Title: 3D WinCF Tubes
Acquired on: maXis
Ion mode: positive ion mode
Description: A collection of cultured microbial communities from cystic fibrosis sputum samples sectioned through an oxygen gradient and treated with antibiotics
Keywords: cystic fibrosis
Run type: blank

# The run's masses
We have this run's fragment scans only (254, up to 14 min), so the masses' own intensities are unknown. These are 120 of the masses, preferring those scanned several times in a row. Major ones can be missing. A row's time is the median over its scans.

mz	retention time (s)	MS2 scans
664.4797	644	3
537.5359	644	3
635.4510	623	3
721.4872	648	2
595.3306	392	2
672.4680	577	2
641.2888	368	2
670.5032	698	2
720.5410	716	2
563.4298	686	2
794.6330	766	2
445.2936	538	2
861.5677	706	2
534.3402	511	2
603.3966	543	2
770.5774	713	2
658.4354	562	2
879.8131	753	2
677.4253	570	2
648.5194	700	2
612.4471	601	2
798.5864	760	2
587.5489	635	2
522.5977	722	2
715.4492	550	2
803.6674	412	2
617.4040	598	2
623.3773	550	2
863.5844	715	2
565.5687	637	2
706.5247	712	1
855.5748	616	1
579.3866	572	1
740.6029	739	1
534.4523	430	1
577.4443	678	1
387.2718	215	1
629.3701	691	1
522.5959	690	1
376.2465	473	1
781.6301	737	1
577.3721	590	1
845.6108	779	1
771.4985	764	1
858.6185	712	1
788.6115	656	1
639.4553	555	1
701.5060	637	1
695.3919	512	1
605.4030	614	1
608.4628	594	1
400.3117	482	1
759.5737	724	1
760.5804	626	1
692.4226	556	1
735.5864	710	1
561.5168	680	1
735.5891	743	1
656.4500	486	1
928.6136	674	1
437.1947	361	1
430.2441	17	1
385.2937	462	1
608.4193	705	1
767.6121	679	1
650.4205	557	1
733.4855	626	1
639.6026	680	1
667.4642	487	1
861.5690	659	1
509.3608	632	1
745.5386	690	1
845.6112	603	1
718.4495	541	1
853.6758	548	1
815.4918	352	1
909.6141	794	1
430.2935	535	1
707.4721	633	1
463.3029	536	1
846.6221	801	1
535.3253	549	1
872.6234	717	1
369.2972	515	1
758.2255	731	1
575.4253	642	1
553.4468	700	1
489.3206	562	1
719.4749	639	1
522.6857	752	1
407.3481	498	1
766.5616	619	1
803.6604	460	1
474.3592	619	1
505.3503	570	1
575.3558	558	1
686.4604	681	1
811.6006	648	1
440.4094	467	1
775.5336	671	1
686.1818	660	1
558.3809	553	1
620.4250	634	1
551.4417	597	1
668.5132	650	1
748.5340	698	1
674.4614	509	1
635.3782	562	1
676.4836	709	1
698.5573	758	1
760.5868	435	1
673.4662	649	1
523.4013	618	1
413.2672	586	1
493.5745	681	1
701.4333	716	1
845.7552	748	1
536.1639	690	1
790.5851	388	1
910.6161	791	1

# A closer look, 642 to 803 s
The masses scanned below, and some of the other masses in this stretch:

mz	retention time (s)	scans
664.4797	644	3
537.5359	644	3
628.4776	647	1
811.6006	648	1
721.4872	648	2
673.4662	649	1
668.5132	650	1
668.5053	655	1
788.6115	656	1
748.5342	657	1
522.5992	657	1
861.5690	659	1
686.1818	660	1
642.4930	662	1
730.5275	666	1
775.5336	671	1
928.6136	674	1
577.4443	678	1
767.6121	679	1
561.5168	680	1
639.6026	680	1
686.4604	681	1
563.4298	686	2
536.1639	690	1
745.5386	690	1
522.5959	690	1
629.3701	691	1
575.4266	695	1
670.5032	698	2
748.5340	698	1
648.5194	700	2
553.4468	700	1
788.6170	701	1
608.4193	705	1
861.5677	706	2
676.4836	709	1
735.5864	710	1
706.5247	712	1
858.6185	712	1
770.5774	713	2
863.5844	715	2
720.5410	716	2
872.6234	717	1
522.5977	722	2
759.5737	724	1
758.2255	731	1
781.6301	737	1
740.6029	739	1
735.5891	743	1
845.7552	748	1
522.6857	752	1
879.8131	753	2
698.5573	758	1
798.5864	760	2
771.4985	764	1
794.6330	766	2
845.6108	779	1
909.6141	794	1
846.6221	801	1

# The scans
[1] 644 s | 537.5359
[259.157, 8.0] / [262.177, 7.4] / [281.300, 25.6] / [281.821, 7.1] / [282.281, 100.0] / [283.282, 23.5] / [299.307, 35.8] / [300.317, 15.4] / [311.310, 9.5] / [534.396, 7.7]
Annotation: Ion formula probably C34H69N2O2+.
Structure candidates for C34H68N2O2 [M+H]+, most likely first:
- N-[2-(hexadecanoylamino)ethyl]hexadecanamide, CCCCCCCCCCCCCCCC(=O)NCCNC(=O)CCCCCCCCCCCCCCC, p=20%
- 2-hexyl-N-[2-(2-hexyldecanoylamino)ethyl]decanamide, CCCCCCCCC(CCCCCC)C(=O)NCCNC(=O)C(CCCCCC)CCCCCCCC, p=3%
- none of these, p=77%
Peak formulas, by exact mass:
- m/z 282.281 C18H36NO+
- m/z 299.307 C18H39N2O+

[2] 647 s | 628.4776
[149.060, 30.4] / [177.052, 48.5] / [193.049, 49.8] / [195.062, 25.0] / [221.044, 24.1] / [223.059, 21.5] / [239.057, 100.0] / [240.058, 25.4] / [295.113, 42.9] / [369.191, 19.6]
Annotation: Unassigned.

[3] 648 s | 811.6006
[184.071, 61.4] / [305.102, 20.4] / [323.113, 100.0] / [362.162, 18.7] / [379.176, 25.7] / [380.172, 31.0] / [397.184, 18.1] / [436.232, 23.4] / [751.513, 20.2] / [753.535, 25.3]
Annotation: Ion formula probably C45H84N2O8P+. This scan alone may not settle the call.

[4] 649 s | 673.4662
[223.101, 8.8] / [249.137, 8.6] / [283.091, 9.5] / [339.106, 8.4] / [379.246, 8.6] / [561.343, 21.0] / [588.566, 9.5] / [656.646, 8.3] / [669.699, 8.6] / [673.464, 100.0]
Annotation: Ion formula probably C40H65O8+. This scan alone may not settle the call.

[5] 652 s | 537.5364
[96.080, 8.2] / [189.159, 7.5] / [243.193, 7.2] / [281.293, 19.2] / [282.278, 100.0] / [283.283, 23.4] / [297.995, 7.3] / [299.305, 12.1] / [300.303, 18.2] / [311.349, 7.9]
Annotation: Ion formula probably C34H69N2O2+.
Structure candidates for C34H68N2O2 [M+H]+, most likely first:
- N-[2-(hexadecanoylamino)ethyl]hexadecanamide, CCCCCCCCCCCCCCCC(=O)NCCNC(=O)CCCCCCCCCCCCCCC, p=29%
- 2-hexyl-N-[2-(2-hexyldecanoylamino)ethyl]decanamide, CCCCCCCCC(CCCCCC)C(=O)NCCNC(=O)C(CCCCCC)CCCCCCCC, p=3%
- none of these, p=68%
Peak formulas, by exact mass:
- m/z 96.080 C6H10N+
- m/z 189.159 C9H21N2O2+
- m/z 281.293 C18H37N2+
- m/z 282.278 C18H36NO+
- m/z 299.305 C18H39N2O+

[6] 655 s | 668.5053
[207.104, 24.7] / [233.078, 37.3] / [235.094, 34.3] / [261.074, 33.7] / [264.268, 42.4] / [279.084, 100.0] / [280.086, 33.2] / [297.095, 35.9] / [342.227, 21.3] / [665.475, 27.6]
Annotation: Level 3: HexCer 18:1;O2/14:2 | C38H69NO8 | [M+H]+.
Peak formulas, by exact mass:
- m/z 235.094 C13H15O4+
- m/z 261.074 C14H13O5+
- m/z 264.268 C18H34N+
- m/z 279.084 C14H15O6+
- m/z 297.095 C14H17O7+
- m/z 342.227 C18H32NO5+

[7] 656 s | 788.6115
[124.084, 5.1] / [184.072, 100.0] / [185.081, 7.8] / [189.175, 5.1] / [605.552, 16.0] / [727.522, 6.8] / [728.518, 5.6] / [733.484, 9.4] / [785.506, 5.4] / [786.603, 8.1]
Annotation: Lipid: PC 36:1 (C44H86NO8P, [M+H]+). Only the total of carbons and double bonds is known.
Peak formulas, by exact mass:
- m/z 184.072 C5H15NO4P+
- m/z 185.081 C9H13O4+
- m/z 605.552 C39H73O4+ loss of C5H14NO4P

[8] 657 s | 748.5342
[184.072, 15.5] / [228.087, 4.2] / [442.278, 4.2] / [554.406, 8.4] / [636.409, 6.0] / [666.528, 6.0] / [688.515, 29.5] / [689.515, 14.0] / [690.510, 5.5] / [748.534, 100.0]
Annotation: Losses from the precursor: C2H4O2 to 688.515.

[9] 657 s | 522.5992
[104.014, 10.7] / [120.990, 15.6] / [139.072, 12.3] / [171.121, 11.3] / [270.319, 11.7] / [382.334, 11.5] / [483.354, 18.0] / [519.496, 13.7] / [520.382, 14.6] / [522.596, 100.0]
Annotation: Ion formula probably C36H76N+. This scan alone may not settle the call. Much of the strong signal is not assigned to this ion.

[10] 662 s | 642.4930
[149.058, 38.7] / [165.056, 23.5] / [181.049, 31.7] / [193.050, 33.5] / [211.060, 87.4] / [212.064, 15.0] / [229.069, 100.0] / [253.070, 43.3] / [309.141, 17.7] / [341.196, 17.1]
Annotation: Ion formula probably C36H68NO8+. This scan alone may not settle the call.
Peak formulas, by exact mass:
- m/z 149.058 C9H9O2+
- m/z 181.049 C9H9O4+
- m/z 193.050 C10H9O4+
- m/z 211.060 C10H11O5+
- m/z 229.069 C10H13O6+
- m/z 253.070 C12H13O6+
- m/z 341.196 C18H29O6+

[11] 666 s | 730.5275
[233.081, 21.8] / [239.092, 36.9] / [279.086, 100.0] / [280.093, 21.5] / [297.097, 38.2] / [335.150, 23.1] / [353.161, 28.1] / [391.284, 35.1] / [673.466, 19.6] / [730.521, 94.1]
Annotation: Tentatively Ibrexafungerp, CC(C)C(C)C1(C)CCC2(C)C3CCC4C5(COCC4(C)C(OCC(C)(N)C(C)(C)C)C(n4ncnc4-c4ccncc4)C5)C3=CCC2(C)C1C(=O)O or a related isomer (C44H67N5O4, [M+H]+). This scan alone may not settle the call.
Peak formulas, by exact mass:
- m/z 239.092 C13H11N4O+
- m/z 279.086 C15H11N4O2+
- m/z 297.097 C15H13N4O3+
- m/z 335.150 C19H19N4O2+
- m/z 673.466 C41H61N4O4+ loss of C3H7N
- m/z 730.521 C44H68N5O4+ (precursor)

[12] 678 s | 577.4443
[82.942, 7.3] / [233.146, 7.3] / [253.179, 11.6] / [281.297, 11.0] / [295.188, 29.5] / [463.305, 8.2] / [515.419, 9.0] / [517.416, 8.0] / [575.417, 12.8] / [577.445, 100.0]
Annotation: Ion formula probably C35H61O6+. This scan alone may not settle the call.

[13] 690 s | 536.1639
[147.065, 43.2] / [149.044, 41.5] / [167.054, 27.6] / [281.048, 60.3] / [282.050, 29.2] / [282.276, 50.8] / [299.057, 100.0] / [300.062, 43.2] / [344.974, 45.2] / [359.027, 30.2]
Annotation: Likely siloxane background ion. This scan alone may not settle the call.

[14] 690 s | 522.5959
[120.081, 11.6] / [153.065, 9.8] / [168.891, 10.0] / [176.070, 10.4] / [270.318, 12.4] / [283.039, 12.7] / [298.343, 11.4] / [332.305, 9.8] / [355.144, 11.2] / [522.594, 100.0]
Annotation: Ion formula probably C36H76N+.

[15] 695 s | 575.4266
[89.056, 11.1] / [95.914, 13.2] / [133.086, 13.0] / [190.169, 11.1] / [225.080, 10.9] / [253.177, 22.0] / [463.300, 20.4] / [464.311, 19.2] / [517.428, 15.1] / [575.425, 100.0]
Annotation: Ion formula probably C33H60NaO6+. This scan alone may not settle the call.

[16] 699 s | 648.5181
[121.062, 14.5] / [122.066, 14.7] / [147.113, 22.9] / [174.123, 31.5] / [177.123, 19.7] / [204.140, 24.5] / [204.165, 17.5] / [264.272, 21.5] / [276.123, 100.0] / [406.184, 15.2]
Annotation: Ion formula probably C39H70NO6+. Another ion of the same compound would help confirm this.

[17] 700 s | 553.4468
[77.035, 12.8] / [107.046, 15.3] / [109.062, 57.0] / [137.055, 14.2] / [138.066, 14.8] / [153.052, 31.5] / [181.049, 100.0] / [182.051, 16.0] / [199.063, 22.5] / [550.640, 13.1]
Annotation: Ion formula probably C33H61O6+. Another ion of the same compound would help confirm this. Much of the strong signal is not assigned to this ion.

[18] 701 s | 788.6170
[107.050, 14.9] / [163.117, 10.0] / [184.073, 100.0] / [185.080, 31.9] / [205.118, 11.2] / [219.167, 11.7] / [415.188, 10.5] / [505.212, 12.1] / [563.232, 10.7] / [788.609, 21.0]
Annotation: Fragments are those of a phosphatidylcholine. Mass fits PC 36:1, C44H86NO8P, as [M+H]+.
Peak formulas, by exact mass:
- m/z 184.073 C5H15NO4P+
- m/z 185.080 C9H13O4+
- m/z 788.609 C44H87NO8P+ (precursor)

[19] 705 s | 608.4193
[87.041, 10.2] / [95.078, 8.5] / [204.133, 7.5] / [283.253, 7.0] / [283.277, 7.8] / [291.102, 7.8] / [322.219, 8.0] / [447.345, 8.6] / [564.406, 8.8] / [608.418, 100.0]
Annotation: Ion formula probably C36H60NNaO3P+. Another ion of the same compound would help confirm this.

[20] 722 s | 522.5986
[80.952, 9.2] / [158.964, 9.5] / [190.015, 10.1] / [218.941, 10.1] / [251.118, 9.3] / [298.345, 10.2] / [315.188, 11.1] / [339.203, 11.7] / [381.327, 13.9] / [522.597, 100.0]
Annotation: Ion formula probably C36H76N+. This scan alone may not settle the call.

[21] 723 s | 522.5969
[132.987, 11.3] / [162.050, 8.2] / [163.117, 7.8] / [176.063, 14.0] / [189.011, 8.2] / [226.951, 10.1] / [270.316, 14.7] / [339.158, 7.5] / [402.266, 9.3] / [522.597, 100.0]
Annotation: Ion formula probably C36H76N+.

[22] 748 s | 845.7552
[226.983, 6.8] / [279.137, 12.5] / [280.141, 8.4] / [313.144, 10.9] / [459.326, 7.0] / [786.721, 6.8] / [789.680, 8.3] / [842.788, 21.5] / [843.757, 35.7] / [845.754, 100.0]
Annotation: No annotation.

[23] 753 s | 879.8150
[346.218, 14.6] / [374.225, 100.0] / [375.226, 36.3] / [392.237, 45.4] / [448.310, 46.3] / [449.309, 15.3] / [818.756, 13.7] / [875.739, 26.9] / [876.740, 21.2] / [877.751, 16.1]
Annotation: No confident match or formula.

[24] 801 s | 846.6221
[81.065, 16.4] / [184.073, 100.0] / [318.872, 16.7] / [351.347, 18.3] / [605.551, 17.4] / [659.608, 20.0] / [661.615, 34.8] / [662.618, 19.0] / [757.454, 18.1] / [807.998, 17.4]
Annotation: PS 40:1, C46H88NO10P, [M+H]+; phosphatidylserine by its class-specific fragments.
Peak formulas, by exact mass:
- m/z 605.551 C39H73O4+
- m/z 659.608 C40H84O4P+ loss of C6H5NO6
- m/z 661.615 C43H81O4+ loss of C3H8NO6P
- m/z 662.618 C39H85NO4P+ loss of C7H4O6

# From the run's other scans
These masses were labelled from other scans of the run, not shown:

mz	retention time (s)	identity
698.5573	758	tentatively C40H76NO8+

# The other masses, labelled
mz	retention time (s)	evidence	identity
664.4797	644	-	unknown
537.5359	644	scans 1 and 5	tentatively C34H69N2O2+
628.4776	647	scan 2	unknown
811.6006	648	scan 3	tentatively C45H84N2O8P+
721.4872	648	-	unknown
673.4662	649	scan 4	tentatively C40H65O8+
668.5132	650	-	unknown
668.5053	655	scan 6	HexCer 18:1;O2/14:2, C38H69NO8 [M+H]+
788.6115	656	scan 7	PC 36:1, C44H86NO8P [M+H]+
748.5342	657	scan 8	unknown
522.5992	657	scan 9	tentatively C36H76N+ (the spectrum may be mixed)
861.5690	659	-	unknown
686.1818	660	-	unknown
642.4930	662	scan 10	tentatively C36H68NO8+
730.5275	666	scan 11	tentatively Ibrexafungerp or an isomer, C44H67N5O4 [M+H]+
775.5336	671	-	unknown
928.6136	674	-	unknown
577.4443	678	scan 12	tentatively C35H61O6+
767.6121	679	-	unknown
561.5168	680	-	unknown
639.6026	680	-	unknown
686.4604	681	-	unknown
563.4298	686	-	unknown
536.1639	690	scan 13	probably a siloxane background ion
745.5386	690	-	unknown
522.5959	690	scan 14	tentatively C36H76N+
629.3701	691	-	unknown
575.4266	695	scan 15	tentatively C33H60NaO6+
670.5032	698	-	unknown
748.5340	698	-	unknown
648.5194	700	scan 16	tentatively C39H70NO6+
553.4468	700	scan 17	tentatively C33H61O6+ (the spectrum may be mixed)
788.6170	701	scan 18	PC 36:1, C44H86NO8P [M+H]+
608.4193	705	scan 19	tentatively C36H60NNaO3P+
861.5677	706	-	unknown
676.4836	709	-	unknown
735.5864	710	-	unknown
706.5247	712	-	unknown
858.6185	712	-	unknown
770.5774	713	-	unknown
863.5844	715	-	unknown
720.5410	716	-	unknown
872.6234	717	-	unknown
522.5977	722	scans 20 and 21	tentatively C36H76N+
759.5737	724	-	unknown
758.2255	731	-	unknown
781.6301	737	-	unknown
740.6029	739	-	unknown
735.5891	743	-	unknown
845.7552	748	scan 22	unknown
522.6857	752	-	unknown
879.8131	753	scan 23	unknown
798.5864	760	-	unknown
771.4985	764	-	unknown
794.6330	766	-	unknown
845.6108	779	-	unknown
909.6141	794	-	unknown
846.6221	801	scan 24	PS 40:1, C46H88NO10P [M+H]+